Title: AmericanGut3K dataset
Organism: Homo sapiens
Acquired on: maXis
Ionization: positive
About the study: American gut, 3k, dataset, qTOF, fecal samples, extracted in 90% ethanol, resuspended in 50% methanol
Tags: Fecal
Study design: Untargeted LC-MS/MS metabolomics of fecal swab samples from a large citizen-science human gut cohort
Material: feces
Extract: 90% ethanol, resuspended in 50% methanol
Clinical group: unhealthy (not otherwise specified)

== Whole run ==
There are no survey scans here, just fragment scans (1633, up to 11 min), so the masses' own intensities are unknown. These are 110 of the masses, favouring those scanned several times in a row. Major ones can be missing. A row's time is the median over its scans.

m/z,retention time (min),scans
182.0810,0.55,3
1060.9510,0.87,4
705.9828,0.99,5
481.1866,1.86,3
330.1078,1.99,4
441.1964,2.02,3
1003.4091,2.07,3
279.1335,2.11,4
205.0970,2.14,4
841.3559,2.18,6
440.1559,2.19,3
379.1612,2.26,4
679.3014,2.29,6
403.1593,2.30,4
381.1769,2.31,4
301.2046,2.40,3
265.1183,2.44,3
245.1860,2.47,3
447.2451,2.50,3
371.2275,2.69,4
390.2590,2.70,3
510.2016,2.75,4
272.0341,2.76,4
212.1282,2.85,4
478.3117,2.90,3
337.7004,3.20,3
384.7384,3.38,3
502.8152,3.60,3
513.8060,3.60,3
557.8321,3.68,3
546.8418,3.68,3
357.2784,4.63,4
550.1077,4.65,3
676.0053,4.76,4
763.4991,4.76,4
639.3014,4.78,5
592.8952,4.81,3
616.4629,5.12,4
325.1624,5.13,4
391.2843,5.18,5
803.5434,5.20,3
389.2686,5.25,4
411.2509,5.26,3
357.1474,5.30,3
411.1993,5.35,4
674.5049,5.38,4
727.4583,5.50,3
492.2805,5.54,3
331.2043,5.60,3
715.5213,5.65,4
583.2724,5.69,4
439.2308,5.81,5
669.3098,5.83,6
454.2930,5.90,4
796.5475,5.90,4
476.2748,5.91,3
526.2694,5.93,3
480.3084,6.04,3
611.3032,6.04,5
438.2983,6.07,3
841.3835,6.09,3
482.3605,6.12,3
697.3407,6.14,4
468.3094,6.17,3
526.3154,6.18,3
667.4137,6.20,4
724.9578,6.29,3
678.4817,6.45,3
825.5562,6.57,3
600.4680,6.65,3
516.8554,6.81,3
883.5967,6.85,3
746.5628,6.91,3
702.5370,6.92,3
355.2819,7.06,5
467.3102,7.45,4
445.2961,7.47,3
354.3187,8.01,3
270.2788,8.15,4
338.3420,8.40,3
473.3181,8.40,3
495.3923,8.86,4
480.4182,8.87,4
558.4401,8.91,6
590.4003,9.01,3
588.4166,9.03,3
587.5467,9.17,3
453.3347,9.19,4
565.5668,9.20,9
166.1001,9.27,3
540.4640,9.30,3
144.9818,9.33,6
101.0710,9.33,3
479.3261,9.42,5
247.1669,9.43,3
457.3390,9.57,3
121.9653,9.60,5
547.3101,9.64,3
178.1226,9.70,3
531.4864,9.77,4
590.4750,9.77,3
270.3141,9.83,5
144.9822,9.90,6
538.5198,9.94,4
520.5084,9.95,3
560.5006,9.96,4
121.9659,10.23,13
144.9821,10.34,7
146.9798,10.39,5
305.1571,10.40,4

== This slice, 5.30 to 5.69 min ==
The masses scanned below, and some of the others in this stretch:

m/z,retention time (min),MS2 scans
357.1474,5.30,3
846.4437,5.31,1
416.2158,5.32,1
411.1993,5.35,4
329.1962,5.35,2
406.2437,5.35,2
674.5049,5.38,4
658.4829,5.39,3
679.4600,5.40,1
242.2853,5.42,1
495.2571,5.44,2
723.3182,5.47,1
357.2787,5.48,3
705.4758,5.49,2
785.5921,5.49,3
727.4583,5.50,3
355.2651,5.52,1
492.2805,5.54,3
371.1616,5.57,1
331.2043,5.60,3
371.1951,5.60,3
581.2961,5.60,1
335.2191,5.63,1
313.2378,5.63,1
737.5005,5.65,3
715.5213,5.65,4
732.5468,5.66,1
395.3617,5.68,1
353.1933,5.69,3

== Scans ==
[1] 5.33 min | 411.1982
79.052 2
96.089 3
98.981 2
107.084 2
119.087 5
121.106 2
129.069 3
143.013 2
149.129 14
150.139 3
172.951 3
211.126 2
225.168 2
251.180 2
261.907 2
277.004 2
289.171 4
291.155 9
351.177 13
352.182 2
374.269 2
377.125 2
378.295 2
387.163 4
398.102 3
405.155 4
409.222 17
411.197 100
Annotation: Neutral losses: C2H4O2 to 351.177. Assigned product ions: 351.177 C17H28NaO6+, 291.155 C15H24NaO4+. Tentative composition C19H32NaO8+.

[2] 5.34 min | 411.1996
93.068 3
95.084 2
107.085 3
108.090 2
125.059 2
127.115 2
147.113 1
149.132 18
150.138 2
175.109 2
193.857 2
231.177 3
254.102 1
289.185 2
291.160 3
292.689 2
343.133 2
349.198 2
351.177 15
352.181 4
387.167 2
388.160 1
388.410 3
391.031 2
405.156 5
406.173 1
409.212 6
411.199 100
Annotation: Neutral losses: C2H4O2 to 351.177. Tentative composition C19H32NaO8+. A better scan would help confirm this. (p = 0.88)

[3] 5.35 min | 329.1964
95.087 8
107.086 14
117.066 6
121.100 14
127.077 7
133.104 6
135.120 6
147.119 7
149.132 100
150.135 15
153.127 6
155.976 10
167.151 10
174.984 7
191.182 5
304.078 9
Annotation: Neutral losses: C6H12O6 to 149.132. C17H29O6+; most likely C17H28O6 as [M+H]+. No structure assigned. (p = 0.84) Likely class: Carboxylic acids and derivatives. A better scan would help confirm this.

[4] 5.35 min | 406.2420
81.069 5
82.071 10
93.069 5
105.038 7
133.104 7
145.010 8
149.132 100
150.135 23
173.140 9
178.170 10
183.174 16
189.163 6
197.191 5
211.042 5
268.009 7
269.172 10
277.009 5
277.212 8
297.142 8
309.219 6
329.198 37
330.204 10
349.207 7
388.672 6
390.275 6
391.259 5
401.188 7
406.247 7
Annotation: Tentative composition C19H36NO8+. A better scan would help confirm this. (p = 0.79)

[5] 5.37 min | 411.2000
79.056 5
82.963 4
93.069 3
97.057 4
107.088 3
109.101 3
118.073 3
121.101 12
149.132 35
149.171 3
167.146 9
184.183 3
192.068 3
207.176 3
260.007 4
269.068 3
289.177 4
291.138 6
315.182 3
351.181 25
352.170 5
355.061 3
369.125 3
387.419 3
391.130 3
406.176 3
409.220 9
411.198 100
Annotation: Ion formula C19H32NaO8+; adduct and structure open. A better scan would help confirm this.

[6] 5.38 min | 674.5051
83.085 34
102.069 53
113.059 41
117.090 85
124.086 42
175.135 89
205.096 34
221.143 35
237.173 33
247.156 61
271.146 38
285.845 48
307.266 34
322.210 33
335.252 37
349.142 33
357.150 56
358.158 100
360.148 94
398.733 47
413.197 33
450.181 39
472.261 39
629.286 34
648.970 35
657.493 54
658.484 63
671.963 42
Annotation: Ion formula C33H72NO12+; adduct and structure open. A better scan would help confirm this.

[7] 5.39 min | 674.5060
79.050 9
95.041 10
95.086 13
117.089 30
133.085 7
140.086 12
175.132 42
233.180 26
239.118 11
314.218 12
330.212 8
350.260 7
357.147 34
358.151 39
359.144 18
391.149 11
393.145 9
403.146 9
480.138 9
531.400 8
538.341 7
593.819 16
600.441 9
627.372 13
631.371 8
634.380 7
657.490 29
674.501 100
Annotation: Tentative composition C33H72NO12+. A better scan would help confirm this.

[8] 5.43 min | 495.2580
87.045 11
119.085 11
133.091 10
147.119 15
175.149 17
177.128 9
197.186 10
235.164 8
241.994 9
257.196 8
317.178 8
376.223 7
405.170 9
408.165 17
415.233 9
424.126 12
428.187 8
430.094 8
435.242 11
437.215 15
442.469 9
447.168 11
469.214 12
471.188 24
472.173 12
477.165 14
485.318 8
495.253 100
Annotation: Tentative composition C24H40NaO9+. A better scan would help confirm this.

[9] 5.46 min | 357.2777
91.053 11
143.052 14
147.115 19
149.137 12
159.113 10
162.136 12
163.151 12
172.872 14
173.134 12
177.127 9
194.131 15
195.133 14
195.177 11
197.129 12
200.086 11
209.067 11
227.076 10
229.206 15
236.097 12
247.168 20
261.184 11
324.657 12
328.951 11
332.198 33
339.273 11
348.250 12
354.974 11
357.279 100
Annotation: Ion formula C24H37O2+; adduct and structure open. A better scan would help confirm this.

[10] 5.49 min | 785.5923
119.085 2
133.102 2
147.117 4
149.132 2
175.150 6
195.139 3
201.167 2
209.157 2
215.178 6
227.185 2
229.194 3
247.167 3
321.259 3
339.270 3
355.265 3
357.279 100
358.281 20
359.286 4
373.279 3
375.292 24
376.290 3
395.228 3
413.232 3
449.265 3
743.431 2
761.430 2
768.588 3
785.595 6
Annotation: C48H81O8+; most likely C48H80O8 as [M+H]+. No structure assigned. (p = 0.76) Likely class: Steroids and steroid derivatives.

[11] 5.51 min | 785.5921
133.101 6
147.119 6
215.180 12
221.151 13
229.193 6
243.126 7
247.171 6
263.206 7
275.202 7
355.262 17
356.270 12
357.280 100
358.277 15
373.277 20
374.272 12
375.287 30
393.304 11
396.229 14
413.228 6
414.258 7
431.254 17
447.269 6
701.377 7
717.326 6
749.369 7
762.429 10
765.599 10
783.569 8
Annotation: Peaks explained: 375.287 C24H39O3+, 355.262 C24H35O2+, 229.193 C17H25+. Ion formula C48H81O8+; adduct and structure open.

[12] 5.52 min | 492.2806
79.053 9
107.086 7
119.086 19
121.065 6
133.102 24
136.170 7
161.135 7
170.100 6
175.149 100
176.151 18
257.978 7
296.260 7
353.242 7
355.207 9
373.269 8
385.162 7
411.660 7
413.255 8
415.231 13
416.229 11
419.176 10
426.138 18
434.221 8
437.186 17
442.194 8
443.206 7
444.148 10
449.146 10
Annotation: Ion formula C23H42NO10+; adduct and structure open. A better scan would help confirm this.

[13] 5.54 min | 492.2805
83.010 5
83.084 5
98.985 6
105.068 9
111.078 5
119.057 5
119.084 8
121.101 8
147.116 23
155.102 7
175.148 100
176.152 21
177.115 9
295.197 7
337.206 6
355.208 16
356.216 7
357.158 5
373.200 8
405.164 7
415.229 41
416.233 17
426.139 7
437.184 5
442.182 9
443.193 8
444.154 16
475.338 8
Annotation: C23H42NO10+; most likely C23H38O10 as [M+NH4]+. No structure assigned. A better scan would help confirm this. (p = 0.87)

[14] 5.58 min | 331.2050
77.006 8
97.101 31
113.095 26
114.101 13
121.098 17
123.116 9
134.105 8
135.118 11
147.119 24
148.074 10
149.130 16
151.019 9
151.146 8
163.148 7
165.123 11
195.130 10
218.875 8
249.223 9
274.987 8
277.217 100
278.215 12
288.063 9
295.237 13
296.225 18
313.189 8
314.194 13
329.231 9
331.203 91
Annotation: Low-mass fragments fit 163.148 C12H19+, 123.116 C9H15+, 97.101 C7H13+. No formula scored well. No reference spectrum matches.

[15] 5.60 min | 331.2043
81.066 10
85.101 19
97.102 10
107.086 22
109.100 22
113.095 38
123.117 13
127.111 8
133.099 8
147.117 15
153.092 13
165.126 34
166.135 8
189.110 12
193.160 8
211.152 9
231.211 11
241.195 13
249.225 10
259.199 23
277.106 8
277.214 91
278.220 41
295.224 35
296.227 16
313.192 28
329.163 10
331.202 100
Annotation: Neutral losses: H2O to 313.192. Tentative composition C16H31N2O3S+. The call may need more than this one scan.

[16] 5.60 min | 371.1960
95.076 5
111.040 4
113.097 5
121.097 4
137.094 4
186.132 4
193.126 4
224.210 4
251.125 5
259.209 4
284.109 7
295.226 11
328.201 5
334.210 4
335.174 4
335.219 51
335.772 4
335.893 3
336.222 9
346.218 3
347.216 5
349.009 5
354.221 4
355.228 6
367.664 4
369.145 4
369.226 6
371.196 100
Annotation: Neutral losses: HCl to 335.219. Low-mass fragments fit 121.097 C4H13N2O2+. No formula scored well. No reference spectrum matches.

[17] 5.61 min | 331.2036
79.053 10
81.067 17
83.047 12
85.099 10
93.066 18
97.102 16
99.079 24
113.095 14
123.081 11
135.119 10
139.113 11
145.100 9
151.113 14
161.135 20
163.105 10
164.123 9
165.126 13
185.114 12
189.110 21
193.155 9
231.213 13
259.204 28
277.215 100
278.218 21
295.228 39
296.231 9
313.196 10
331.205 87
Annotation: Low-mass fragments fit 145.100 C11H13+, 123.081 C8H11O+, 79.053 C6H7+. No formula scored well. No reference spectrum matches.

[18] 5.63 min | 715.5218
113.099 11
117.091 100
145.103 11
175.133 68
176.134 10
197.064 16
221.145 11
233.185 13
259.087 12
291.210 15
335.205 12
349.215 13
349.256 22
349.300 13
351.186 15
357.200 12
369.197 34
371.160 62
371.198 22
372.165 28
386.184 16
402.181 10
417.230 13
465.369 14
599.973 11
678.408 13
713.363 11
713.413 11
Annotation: Ion formula C36H75O13+; adduct and structure open. A better scan would help confirm this.

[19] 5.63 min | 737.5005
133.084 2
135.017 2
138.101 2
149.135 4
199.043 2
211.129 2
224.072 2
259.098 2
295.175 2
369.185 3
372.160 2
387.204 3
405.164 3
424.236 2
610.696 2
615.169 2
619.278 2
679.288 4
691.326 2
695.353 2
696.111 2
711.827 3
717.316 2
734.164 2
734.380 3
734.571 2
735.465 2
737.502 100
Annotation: Ion formula C36H74NaO13+; adduct and structure open. Another ion of the same compound would help confirm this.

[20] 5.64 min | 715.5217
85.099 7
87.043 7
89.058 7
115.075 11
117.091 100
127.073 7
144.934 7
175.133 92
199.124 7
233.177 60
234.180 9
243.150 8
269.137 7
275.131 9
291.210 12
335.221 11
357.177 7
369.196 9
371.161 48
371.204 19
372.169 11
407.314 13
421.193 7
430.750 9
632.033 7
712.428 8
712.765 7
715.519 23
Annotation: [M+H]+ of C36H74O13; best candidate, uncertain: PPG (12), CC(O)COC(C)COC(C)COC(C)COC(C)COC(C)COC(C)COC(C)COC(C)COC(C)COC(C)COC(C)CO. (p = 0.50). Likely class: Organooxygen compounds.
Candidates for C36H74O13 [M+H]+, with the chance of each: 50% PPG (12), CC(O)COC(C)COC(C)COC(C)COC(C)COC(C)COC(C)COC(C)COC(C)COC(C)COC(C)COC(C)CO; 50% something else

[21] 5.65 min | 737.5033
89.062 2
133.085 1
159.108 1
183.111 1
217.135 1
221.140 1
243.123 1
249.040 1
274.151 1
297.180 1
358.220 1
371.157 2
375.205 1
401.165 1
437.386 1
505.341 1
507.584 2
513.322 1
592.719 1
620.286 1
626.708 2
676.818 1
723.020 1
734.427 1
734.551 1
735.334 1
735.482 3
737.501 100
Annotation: Appears at about the same time as scan 20, and the two masses fit one molecule, C36H74O13, as [M+H]+ there and [M+Na]+ here. That would make the ion C36H74NaO13+.

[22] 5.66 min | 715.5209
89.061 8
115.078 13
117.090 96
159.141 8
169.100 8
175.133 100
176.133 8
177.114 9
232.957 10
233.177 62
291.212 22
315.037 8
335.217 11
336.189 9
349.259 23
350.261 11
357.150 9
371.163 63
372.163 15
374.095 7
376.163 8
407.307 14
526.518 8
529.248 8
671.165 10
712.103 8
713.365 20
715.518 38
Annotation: Peaks explained: 175.133 C9H19O3+, 169.100 C13H13+, 117.090 C6H13O2+. [M+H]+ of C36H74O13; best candidate, uncertain: PPG (12), CC(O)COC(C)COC(C)COC(C)COC(C)COC(C)COC(C)COC(C)COC(C)COC(C)COC(C)COC(C)CO.

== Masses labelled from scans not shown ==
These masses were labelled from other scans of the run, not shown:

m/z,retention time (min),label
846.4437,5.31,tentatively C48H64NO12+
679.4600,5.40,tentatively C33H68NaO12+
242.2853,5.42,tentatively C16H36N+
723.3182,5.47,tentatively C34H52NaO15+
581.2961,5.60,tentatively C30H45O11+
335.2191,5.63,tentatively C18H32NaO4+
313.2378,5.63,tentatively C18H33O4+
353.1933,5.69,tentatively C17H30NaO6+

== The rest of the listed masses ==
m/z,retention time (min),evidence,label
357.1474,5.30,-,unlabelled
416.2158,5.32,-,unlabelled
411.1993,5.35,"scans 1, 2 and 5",tentatively C19H32NaO8+
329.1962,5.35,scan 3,probably C17H28O6 [M+H]+
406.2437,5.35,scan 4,tentatively C19H36NO8+
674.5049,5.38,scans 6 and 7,probably C33H72NO12+
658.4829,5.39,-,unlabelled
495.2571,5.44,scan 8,tentatively C24H40NaO9+
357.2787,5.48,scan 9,probably C24H37O2+
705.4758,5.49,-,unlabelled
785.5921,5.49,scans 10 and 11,probably C48H80O8 [M+H]+
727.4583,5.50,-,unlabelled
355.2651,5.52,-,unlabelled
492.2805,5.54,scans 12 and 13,probably C23H38O10 [M+NH4]+
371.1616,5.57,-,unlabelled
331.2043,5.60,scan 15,tentatively C16H31N2O3S+
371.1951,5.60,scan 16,unlabelled
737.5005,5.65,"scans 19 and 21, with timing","probably [M+Na]+ of the molecule that gives 715.5213 (tentatively PPG (12)), usually a lab contaminant"
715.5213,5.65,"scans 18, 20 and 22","tentatively PPG (12), C36H74O13 [M+H]+, usually a lab contaminant"
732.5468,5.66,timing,"probably [M+NH4]+ of the molecule that gives 715.5213 (tentatively PPG (12)), usually a lab contaminant"
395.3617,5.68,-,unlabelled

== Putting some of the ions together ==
- At 5.65 min, 3 masses probably come from one molecule, tentatively PPG (12) (C36H74O13), usually a lab contaminant: 715.5213 [M+H]+, 737.5005 [M+Na]+ and 732.5468 [M+NH4]+.